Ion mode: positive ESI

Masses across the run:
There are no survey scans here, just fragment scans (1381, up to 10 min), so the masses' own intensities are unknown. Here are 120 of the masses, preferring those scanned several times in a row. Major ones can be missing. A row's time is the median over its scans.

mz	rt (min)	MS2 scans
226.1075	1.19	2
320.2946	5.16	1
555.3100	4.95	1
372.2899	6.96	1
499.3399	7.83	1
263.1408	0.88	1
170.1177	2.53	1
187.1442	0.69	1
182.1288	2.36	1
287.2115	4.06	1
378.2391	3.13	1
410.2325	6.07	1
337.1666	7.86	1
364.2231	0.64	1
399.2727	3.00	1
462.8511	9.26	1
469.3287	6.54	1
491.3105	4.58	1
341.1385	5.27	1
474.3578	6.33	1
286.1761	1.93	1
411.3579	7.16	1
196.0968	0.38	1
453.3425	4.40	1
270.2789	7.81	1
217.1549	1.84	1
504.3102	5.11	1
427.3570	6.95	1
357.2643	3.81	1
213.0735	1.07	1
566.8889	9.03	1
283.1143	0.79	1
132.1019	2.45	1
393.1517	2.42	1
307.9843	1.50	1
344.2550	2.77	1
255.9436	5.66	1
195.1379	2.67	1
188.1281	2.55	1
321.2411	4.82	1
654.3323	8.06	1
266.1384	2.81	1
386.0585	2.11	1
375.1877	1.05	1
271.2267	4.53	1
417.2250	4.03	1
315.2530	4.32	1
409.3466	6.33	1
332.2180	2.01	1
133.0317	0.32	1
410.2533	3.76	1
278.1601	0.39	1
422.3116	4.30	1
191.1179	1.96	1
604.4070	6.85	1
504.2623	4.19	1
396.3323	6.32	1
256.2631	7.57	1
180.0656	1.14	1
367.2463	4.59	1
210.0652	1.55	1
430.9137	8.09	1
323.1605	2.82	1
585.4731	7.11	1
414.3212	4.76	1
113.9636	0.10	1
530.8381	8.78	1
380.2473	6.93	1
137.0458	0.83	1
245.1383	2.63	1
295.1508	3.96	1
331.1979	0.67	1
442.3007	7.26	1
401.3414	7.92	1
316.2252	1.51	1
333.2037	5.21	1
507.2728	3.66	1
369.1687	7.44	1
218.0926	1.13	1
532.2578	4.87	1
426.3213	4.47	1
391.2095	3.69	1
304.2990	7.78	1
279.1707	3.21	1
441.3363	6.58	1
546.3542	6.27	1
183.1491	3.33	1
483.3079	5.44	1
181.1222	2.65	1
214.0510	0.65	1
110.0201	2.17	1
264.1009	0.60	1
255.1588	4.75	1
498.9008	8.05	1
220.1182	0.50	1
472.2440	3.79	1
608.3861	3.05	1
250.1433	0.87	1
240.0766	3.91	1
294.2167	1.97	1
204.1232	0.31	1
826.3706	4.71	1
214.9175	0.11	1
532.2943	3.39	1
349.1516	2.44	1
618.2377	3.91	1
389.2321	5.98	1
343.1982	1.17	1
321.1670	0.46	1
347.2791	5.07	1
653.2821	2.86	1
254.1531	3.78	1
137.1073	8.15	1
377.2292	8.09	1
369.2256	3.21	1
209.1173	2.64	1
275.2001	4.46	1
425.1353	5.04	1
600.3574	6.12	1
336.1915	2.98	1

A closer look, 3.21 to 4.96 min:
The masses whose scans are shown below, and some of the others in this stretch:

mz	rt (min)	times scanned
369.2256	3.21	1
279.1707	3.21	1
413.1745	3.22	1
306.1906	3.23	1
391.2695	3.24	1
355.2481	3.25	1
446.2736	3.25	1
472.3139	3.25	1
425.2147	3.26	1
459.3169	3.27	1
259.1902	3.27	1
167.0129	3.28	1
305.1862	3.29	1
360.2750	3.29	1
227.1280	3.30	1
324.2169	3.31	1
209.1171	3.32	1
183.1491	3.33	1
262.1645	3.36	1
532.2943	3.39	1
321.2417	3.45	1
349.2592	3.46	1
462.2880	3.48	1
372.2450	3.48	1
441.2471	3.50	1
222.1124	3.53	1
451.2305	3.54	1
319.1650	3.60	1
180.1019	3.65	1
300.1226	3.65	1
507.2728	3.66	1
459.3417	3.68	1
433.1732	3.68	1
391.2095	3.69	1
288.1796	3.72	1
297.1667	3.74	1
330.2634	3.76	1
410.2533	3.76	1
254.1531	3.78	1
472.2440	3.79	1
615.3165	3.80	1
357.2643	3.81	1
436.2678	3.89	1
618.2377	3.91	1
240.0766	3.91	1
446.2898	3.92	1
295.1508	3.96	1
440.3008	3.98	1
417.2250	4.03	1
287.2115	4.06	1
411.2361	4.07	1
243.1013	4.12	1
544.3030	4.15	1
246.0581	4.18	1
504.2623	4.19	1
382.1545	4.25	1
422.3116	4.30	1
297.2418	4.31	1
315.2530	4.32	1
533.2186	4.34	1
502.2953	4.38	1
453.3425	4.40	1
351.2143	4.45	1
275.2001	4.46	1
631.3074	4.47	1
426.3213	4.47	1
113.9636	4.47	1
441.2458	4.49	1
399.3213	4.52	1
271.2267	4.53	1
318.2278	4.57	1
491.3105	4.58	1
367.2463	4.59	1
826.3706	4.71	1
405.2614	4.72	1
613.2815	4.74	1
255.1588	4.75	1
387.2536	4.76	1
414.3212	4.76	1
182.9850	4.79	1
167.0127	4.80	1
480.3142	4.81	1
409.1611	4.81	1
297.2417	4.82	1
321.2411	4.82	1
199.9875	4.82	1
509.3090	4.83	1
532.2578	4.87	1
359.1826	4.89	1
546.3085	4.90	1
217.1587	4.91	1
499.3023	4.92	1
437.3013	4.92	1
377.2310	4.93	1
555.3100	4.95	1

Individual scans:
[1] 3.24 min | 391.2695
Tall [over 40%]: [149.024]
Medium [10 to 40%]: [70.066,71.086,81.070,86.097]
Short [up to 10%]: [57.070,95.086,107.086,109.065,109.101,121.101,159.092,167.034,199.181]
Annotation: By mass alone: 159.092 C10H11N2+, 121.101 C9H13+, 109.101 C8H13+, 109.065 C7H9O+, 107.086 C8H11+, 95.086 C7H11+, 86.097 C5H12N+, 81.070 C6H9+, 71.086 C5H11+, 70.066 C4H8N+, 57.070 C4H9+. Formula candidates: C21H35N4O3+, score 0.16.

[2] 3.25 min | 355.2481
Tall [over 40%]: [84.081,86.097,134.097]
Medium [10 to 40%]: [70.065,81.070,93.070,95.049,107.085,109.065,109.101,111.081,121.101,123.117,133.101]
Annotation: By mass alone: 134.097 C9H12N+, 133.101 C10H13+, 123.117 C9H15+, 121.101 C9H13+, 111.081 C7H11O+, 109.101 C8H13+, 109.065 C7H9O+, 107.085 C8H11+, 95.049 C6H7O+, 93.070 C7H9+, 86.097 C5H12N+, 84.081 C5H10N+, 81.070 C6H9+, 70.065 C4H8N+.

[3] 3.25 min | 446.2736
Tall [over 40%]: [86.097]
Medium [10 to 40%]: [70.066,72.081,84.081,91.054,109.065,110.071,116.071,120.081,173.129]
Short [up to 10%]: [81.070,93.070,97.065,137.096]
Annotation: By mass alone: 120.081 C8H10N+, 116.071 C5H10NO2+, 110.071 C5H8N3+, 109.065 C7H9O+, 97.065 C6H9O+, 93.070 C7H9+, 91.054 C7H7+, 86.097 C5H12N+, 84.081 C5H10N+, 81.070 C6H9+, 72.081 C4H10N+, 70.066 C4H8N+.

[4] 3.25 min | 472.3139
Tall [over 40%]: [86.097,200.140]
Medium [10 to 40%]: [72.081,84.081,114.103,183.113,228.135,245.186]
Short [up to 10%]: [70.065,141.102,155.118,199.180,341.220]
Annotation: Ion C22H42N5O6+, likely [M+H]+ of C22H41N5O6; structure open. Confidence 0.89.
Peaks:
- 70.065 C4H8N+
- 72.081 C4H10N+
- 84.081 C5H10N+
- 86.097 C5H12N+
- 114.103 C5H12N3+
- 141.102 C7H13N2O+
- 155.118 C8H15N2O+
- 183.113 C9H15N2O2+
- 199.180 C11H23N2O+
- 200.140 C9H18N3O2+
- 228.135 C10H18N3O3+
- 245.186 C12H25N2O3+

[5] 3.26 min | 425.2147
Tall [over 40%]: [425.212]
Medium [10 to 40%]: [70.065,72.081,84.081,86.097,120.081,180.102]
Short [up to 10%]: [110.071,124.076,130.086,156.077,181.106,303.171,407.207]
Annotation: By mass alone: 130.086 C6H12NO2+, 124.076 C7H10NO+, 120.081 C8H10N+, 86.097 C5H12N+, 84.081 C5H10N+, 72.081 C4H10N+, 70.065 C4H8N+.

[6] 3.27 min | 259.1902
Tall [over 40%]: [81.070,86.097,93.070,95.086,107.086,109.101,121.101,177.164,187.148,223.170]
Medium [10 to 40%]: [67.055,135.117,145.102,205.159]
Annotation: Neutral losses: 2 H2O to 223.170, 3 H2O to 205.159. By mass alone: 109.101 C8H13+, 95.086 C7H11+, 86.097 C5H12N+, 81.070 C6H9+, 67.055 C5H7+.

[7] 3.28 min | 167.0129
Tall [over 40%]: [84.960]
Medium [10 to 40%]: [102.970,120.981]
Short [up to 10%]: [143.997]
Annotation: Reads as inorganic or metal-containing ion. Confidence 0.80.

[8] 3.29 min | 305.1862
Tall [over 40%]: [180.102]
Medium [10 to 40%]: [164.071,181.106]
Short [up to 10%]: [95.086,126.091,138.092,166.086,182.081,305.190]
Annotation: Ion formula probably C17H25N2O3+. A better scan would help confirm this. Confidence 0.85.
Peaks:
- 95.086 C7H11+
- 126.091 C7H12NO+
- 138.092 C8H12NO+
- 164.071 C9H10NO2+
- 166.086 C9H12NO2+
- 180.102 C10H14NO2+
- 182.081 C9H12NO3+

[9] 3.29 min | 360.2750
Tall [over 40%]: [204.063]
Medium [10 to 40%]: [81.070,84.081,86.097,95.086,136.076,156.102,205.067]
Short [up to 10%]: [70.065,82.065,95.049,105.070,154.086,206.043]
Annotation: By mass alone: 156.102 C8H14NO2+, 154.086 C8H12NO2+, 136.076 C8H10NO+, 105.070 C8H9+, 95.086 C7H11+, 95.049 C6H7O+, 86.097 C5H12N+, 84.081 C5H10N+, 82.065 C5H8N+, 81.070 C6H9+, 70.065 C4H8N+.

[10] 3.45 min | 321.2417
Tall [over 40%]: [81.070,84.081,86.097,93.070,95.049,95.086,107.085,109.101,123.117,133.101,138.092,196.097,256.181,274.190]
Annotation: By mass alone: 133.101 C10H13+, 123.117 C9H15+, 109.101 C8H13+, 107.085 C8H11+, 95.086 C7H11+, 95.049 C6H7O+, 93.070 C7H9+, 86.097 C5H12N+, 84.081 C5H10N+, 81.070 C6H9+.

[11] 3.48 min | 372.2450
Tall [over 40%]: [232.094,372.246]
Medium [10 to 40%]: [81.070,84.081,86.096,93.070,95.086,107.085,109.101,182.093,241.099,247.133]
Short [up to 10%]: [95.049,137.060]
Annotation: By mass alone: 109.101 C8H13+, 107.085 C8H11+, 95.086 C7H11+, 95.049 C6H7O+, 93.070 C7H9+, 86.096 C5H12N+, 84.081 C5H10N+, 81.070 C6H9+.

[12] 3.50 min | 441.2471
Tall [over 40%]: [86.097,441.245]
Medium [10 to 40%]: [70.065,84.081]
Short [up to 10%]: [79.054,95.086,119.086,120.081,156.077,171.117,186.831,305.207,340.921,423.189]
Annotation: By mass alone: 171.117 C13H15+, 120.081 C8H10N+, 119.086 C9H11+, 95.086 C7H11+, 86.097 C5H12N+, 84.081 C5H10N+, 79.054 C6H7+, 70.065 C4H8N+.

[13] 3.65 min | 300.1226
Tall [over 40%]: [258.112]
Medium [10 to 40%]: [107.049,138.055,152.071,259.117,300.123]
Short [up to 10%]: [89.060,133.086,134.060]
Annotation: Ion C17H18NO4+, likely [M+H]+ of C17H17NO4; structure open. Confidence 0.87.
Structure candidates for C17H17NO4 [M+H]+, most likely first:
- CC(=O)N1CC(c2ccc(O)cc2)Cc2c(O)cc(O)cc21 (in silico) 0.06
- CC(=O)Nc1cc2c(cc1O)OCC(c1ccc(O)cc1)C2 (in silico) 0.05
- not listed 0.89
Peaks:
- 107.049 C7H7O+
- 134.060 C8H8NO+
- 138.055 C7H8NO2+
- 152.071 C8H10NO2+
- 258.112 C15H16NO3+ (C2H2O lost)
- 300.123 precursor

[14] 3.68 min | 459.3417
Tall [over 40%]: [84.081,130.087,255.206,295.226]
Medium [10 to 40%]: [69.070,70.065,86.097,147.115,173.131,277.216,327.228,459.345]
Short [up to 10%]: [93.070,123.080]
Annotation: Ion C24H47N2O6+, likely [M+H]+ of C24H46N2O6; structure open. Confidence 0.72. Class: Carboxylic acids and derivatives.
Peaks:
- 69.070 C5H9+
- 70.065 C4H8N+
- 84.081 C5H10N+
- 86.097 C5H12N+
- 93.070 C7H9+
- 123.080 C8H11O+
- 130.087 C6H12NO2+
- 255.206 C14H27N2O2+
- 295.226 C18H31O3+
- 327.228 C17H31N2O4+
- 459.345 precursor

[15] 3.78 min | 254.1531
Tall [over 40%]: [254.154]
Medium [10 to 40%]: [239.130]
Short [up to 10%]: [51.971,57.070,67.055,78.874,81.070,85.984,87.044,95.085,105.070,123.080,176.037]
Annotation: Ion formula probably C17H20NO+. Confidence 0.61.
Peaks:
- 57.070 C4H9+
- 67.055 C5H7+
- 81.070 C6H9+
- 95.085 C7H11+
- 105.070 C8H9+
- 123.080 C8H11O+
- 239.130 C16H17NO+•
- 254.154 precursor

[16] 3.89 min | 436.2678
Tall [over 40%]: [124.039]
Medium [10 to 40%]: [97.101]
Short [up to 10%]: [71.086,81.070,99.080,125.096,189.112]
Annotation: By mass alone: 124.039 C6H6NO2+, 97.101 C7H13+, 71.086 C5H11+. Formula candidates: C24H38NO6+, score 0.29.

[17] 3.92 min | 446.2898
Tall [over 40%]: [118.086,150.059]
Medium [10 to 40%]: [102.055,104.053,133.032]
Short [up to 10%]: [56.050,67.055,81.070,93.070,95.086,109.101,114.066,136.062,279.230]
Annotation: Ion formula probably C26H40NO5+. This ion alone may not settle the call. Confidence 0.61.
Peaks:
- 56.050 C3H6N+
- 67.055 C5H7+
- 81.070 C6H9+
- 93.070 C7H9+
- 95.086 C7H11+
- 102.055 C4H8NO2+
- 109.101 C8H13+
- 118.086 C5H12NO2+

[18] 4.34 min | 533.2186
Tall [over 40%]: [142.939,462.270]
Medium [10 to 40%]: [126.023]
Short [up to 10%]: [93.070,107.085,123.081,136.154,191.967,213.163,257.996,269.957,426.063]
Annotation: By mass alone: 123.081 C8H11O+, 107.085 C8H11+, 93.070 C7H9+.

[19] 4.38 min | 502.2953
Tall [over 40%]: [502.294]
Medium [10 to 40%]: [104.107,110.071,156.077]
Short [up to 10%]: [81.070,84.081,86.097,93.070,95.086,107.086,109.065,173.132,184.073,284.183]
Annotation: Ion C27H45NNaO4S+, likely [M+Na]+ of C27H45NO4S; structure open. Confidence 0.86. Class: Steroids and steroid derivatives. This ion alone may not settle the call.
Peaks:
- 81.070 C6H9+
- 84.081 C5H10N+
- 86.097 C5H12N+
- 93.070 C7H9+
- 95.086 C7H11+
- 104.107 C5H14NO+
- 107.086 C8H11+
- 109.065 C7H9O+
- 173.132 C13H17+
- 284.183 C13H27NNaO4+
- 502.294 precursor

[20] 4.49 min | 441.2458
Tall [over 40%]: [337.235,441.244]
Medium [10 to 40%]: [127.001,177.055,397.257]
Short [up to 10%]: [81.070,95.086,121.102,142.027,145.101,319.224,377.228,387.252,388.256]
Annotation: Ion C21H38NaO8+, likely [M+Na]+ of C21H38O8; structure open. Confidence 0.74.
Peaks:
- 81.070 C6H9+
- 95.086 C7H11+
- 121.102 C9H13+
- 127.001 C3H4NaO4+
- 142.027 C6H6O4+•
- 145.101 C11H13+
- 177.055 C10H9O3+
- 319.224 C18H32NaO3+
- 337.235 C18H34NaO4+
- 377.228 C20H34NaO5+ (CH2O2 + H2O lost)
- 397.257 C20H38NaO6+ (CO2 lost)
- 441.244 precursor

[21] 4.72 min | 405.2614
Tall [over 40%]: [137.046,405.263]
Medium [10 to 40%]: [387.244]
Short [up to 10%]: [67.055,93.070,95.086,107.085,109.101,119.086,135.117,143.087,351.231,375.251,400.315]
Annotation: Ion formula probably C24H37O5+. A better scan would help confirm this.

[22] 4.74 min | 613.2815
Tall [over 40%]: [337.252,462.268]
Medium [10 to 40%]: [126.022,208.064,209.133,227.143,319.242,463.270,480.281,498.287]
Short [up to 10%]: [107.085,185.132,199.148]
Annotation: Tentatively 3-Sulfocholyltaurine, CC(CCC(=O)NCCS(=O)(=O)O)C1CCC2C3C(O)CC4CC(OS(=O)(=O)O)CCC4(C)C3CC(O)C12C or a related isomer (C26H45NO10S2, [M+NH4]+). Confidence 0.52. Class: Steroids and steroid derivatives.
Structure candidates for C26H45NO10S2 [M+NH4]+, most likely first:
- 3-Sulfocholyltaurine, CC(CCC(=O)NCCS(=O)(=O)O)C1CCC2C3C(O)CC4CC(OS(=O)(=O)O)CCC4(C)C3CC(O)C12C 0.28
- CC(CCC(=O)NCCS(=O)(=O)O)C1CCC2C3C(OS(=O)(=O)O)CC4CC(O)CCC4(C)C3CC(O)C12C 0.14
- CC(CCC(=O)NCCS(=O)(=O)O)C1CCC2C3C(O)CC4CC(O)CCC4(C)C3CC(OS(=O)(=O)O)C12C (in silico) 0.03
- not listed 0.55
Peaks:
- 107.085 C8H11+
- 126.022 C2H8NO3S+
- 185.132 C14H17+
- 199.148 C15H19+
- 208.064 C7H14NO4S+
- 227.143 C16H19O+
- 462.268 C22H40NO9+

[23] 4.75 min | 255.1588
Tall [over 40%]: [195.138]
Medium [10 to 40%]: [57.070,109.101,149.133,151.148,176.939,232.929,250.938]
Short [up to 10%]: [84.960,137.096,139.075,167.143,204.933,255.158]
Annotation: Ion C14H23O4+, likely [M+H]+ of C14H22O4; structure open. Confidence 0.89.
Peaks:
- 57.070 C4H9+
- 109.101 C8H13+
- 137.096 C9H13O+
- 139.075 C8H11O2+
- 149.133 C11H17+
- 151.148 C11H19+
- 167.143 C11H19O+ (C3H4O3 lost)
- 195.138 C12H19O2+ (C2H4O2 lost)
- 255.158 precursor

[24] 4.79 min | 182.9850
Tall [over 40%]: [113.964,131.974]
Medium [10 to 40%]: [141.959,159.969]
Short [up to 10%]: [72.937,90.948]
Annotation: Reads as inorganic or metal-containing ion. Confidence 0.80.

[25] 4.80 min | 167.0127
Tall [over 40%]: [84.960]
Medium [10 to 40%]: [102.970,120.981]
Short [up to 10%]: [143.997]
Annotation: Reads as inorganic or metal-containing ion. Confidence 0.80.

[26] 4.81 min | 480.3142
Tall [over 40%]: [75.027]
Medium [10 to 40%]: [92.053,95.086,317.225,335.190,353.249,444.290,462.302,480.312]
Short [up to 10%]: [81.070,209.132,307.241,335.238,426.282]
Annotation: Tentatively CSCCNC(=O)CCC(C)C1CCC2C3C(=O)CC4CC(O)CCC4(C)C3CC(O)C12C or a related isomer (C27H45NO4S, [M+H]+). Confidence 0.52. Class: Steroids and steroid derivatives.
Structure candidates for C27H45NO4S [M+H]+, most likely first:
- CSCCNC(=O)CCC(C)C1CCC2C3C(=O)CC4CC(O)CCC4(C)C3CC(O)C12C 0.32
- not listed 0.68
Peaks:
- 75.027 C3H7S+
- 81.070 C6H9+
- 92.053 C3H10NS+
- 95.086 C7H11+
- 209.132 C16H17+
- 317.225 C24H29+
- 335.190 C19H29NO2S+•
- 335.238 C24H31O+
- 426.282 C27H40NOS+ (3 H2O lost)
- 462.302 C27H44NO3S+ (H2O lost)
- 480.312 precursor

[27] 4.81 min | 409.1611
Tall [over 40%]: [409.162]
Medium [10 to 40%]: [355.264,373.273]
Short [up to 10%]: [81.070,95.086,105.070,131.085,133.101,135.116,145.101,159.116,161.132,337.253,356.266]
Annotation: Ion formula probably C22H26NaO6+.

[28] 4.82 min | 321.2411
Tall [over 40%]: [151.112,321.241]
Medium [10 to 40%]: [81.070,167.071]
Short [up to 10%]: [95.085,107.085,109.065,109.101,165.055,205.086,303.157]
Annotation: Ion formula C20H33O3+; adduct and structure open. Confidence 0.93.
Peaks:
- 81.070 C6H9+
- 95.085 C7H11+
- 107.085 C8H11+
- 109.065 C7H9O+
- 109.101 C8H13+
- 151.112 C10H15O+
- 165.055 C9H9O3+
- 167.071 C9H11O3+
- 321.241 precursor

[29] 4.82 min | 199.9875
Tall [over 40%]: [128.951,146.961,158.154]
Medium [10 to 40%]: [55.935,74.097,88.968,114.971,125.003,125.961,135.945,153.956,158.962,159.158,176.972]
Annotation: Likely iron adduct ion: FeC5H8N2O3+. Confidence 0.93.

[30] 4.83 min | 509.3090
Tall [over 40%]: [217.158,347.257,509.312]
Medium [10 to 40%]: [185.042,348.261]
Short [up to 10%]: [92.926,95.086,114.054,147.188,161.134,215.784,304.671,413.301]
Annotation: Ion formula probably C26H46NaO8+. Confidence 0.64.
Peaks:
- 95.086 C7H11+
- 185.042 C6H10NaO5+
- 217.158 C15H21O+
- 413.301 C25H42NaO3+ (CH4O5 lost)
- 509.312 precursor

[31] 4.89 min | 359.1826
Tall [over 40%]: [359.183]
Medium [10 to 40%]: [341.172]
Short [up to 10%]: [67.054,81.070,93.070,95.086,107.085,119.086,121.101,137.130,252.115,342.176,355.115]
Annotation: Ion C19H28NaO5+, likely [M+Na]+ of C19H28O5; structure open. Confidence 0.91.
Peaks:
- 67.054 C5H7+
- 81.070 C6H9+
- 93.070 C7H9+
- 95.086 C7H11+
- 107.085 C8H11+
- 119.086 C9H11+
- 121.101 C9H13+
- 341.172 C19H26NaO4+ (H2O lost)
- 359.183 precursor

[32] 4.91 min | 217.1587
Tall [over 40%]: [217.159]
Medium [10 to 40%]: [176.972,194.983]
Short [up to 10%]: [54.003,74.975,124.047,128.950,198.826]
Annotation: Ion formula probably C15H21O+. This ion alone may not settle the call.

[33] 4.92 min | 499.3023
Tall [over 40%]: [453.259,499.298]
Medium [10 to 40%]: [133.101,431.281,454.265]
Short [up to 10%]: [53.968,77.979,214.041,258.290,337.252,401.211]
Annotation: Neutral losses: C2H6O to 453.259. By mass alone: 133.101 C10H13+. Formula candidates: C28H44NaO6+, score 0.15.

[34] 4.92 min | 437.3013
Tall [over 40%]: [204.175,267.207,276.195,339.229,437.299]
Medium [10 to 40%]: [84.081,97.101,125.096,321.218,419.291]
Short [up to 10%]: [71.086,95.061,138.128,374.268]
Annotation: Ion formula probably C24H41N2O5+. Confidence 0.64.
Peaks:
- 71.086 C5H11+
- 84.081 C5H10N+
- 95.061 C5H7N2+
- 97.101 C7H13+
- 125.096 C8H13O+
- 138.128 C9H16N+
- 204.175 C14H22N+
- 267.207 C15H27N2O2+
- 276.195 C17H26NO2+
- 321.218 C18H29N2O3+
- 339.229 C18H31N2O4+ (C6H10O lost)
- 374.268 C23H36NO3+ (CH5NO2 lost)
- 419.291 C24H39N2O4+ (H2O lost)
- 437.299 precursor

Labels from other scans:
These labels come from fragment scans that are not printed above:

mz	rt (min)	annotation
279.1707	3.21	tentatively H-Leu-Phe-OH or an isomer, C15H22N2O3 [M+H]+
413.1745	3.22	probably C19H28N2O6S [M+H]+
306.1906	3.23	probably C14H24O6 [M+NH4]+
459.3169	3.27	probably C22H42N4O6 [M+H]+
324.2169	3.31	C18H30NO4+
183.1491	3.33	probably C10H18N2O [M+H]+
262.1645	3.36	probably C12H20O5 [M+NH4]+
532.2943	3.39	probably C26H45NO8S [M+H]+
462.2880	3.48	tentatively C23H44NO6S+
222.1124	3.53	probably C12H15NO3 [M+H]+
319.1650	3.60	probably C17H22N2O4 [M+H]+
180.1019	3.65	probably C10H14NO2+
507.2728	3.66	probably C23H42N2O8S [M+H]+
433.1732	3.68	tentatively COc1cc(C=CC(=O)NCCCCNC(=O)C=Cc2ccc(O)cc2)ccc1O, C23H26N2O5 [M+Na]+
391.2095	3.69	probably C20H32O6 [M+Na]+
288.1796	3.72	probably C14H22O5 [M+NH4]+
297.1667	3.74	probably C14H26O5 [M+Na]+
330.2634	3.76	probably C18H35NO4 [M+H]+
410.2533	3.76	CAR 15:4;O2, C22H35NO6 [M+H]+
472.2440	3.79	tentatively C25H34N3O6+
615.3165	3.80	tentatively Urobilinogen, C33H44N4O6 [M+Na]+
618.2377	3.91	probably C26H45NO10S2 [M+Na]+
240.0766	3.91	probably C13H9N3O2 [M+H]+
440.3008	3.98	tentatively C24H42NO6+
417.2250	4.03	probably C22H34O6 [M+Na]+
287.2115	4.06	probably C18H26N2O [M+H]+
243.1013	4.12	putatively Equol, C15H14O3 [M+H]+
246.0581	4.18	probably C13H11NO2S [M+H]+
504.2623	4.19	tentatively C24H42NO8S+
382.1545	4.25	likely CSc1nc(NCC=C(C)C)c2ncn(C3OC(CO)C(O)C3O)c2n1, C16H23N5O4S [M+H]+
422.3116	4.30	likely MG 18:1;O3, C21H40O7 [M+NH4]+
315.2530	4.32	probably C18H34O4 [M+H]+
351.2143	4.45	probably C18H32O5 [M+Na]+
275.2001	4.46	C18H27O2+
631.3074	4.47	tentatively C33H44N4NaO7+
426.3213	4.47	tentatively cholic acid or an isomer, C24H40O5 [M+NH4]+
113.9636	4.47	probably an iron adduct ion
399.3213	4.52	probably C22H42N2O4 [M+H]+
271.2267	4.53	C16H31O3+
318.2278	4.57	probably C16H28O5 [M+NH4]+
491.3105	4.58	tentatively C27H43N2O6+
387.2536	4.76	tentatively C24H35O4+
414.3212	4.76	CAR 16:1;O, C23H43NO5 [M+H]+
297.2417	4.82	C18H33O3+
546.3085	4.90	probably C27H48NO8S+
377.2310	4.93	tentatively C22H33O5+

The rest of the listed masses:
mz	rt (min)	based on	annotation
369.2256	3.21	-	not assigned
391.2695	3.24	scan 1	not assigned
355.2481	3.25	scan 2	not assigned
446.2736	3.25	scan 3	not assigned
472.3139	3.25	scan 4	probably C22H41N5O6 [M+H]+
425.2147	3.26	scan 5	not assigned
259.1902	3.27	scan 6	not assigned
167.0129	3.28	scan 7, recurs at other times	probably an inorganic or metal-containing ion (perhaps background, or a peak's tail)
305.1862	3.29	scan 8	tentatively C17H25N2O3+
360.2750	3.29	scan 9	not assigned
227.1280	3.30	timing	probably [M+H-H2O]+ of the molecule that gives 262.1645 (C12H20O5)
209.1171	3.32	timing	probably [M+H-2H2O]+ of the molecule that gives 262.1645 (C12H20O5)
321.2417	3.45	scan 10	not assigned
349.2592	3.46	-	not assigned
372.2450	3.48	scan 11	not assigned
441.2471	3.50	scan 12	not assigned
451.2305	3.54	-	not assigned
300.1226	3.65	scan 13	probably C17H17NO4 [M+H]+
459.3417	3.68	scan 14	probably C24H46N2O6 [M+H]+
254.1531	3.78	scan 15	tentatively C17H20NO+
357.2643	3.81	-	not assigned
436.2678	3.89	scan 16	not assigned
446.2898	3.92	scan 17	tentatively C26H40NO5+
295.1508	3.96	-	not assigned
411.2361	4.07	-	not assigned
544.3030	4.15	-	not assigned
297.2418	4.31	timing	probably [M+H-H2O]+ of the molecule that gives 315.2530 (C18H34O4)
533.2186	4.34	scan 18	not assigned
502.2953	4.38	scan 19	probably C27H45NO4S [M+Na]+
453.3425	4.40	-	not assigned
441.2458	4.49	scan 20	probably C21H38O8 [M+Na]+
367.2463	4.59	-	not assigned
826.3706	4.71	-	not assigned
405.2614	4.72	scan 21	tentatively C24H37O5+
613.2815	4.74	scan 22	tentatively 3-Sulfocholyltaurine or an isomer, C26H45NO10S2 [M+NH4]+
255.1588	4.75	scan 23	probably C14H22O4 [M+H]+
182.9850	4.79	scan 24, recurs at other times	probably an inorganic or metal-containing ion (perhaps background, or a peak's tail)
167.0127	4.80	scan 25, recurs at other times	probably an inorganic or metal-containing ion (perhaps background, or a peak's tail)
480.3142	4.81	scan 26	tentatively CSCCNC(=O)CCC(C)C1CCC2C3C(=O)CC4CC(O)CCC4(C)C3CC(O)C12C or an isomer, C27H45NO4S [M+H]+
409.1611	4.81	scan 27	tentatively C22H26NaO6+
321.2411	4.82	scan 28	C20H33O3+
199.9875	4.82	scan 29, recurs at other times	probably an iron adduct ion (perhaps background, or a peak's tail)
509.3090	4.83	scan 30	tentatively C26H46NaO8+
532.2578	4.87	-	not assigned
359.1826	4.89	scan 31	probably C19H28O5 [M+Na]+
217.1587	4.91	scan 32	tentatively C15H21O+
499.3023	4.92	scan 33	not assigned
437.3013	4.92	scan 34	tentatively C24H41N2O5+
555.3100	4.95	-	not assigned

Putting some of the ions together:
- At 3.36 min, 3 masses probably come from one molecule, C12H20O5: 262.1645 [M+NH4]+, 227.1280 [M+H-H2O]+ and 209.1171 [M+H-2H2O]+.
- At 4.32 min, 2 masses probably come from one molecule, C18H34O4: 315.2530 [M+H]+ and 297.2418 [M+H-H2O]+.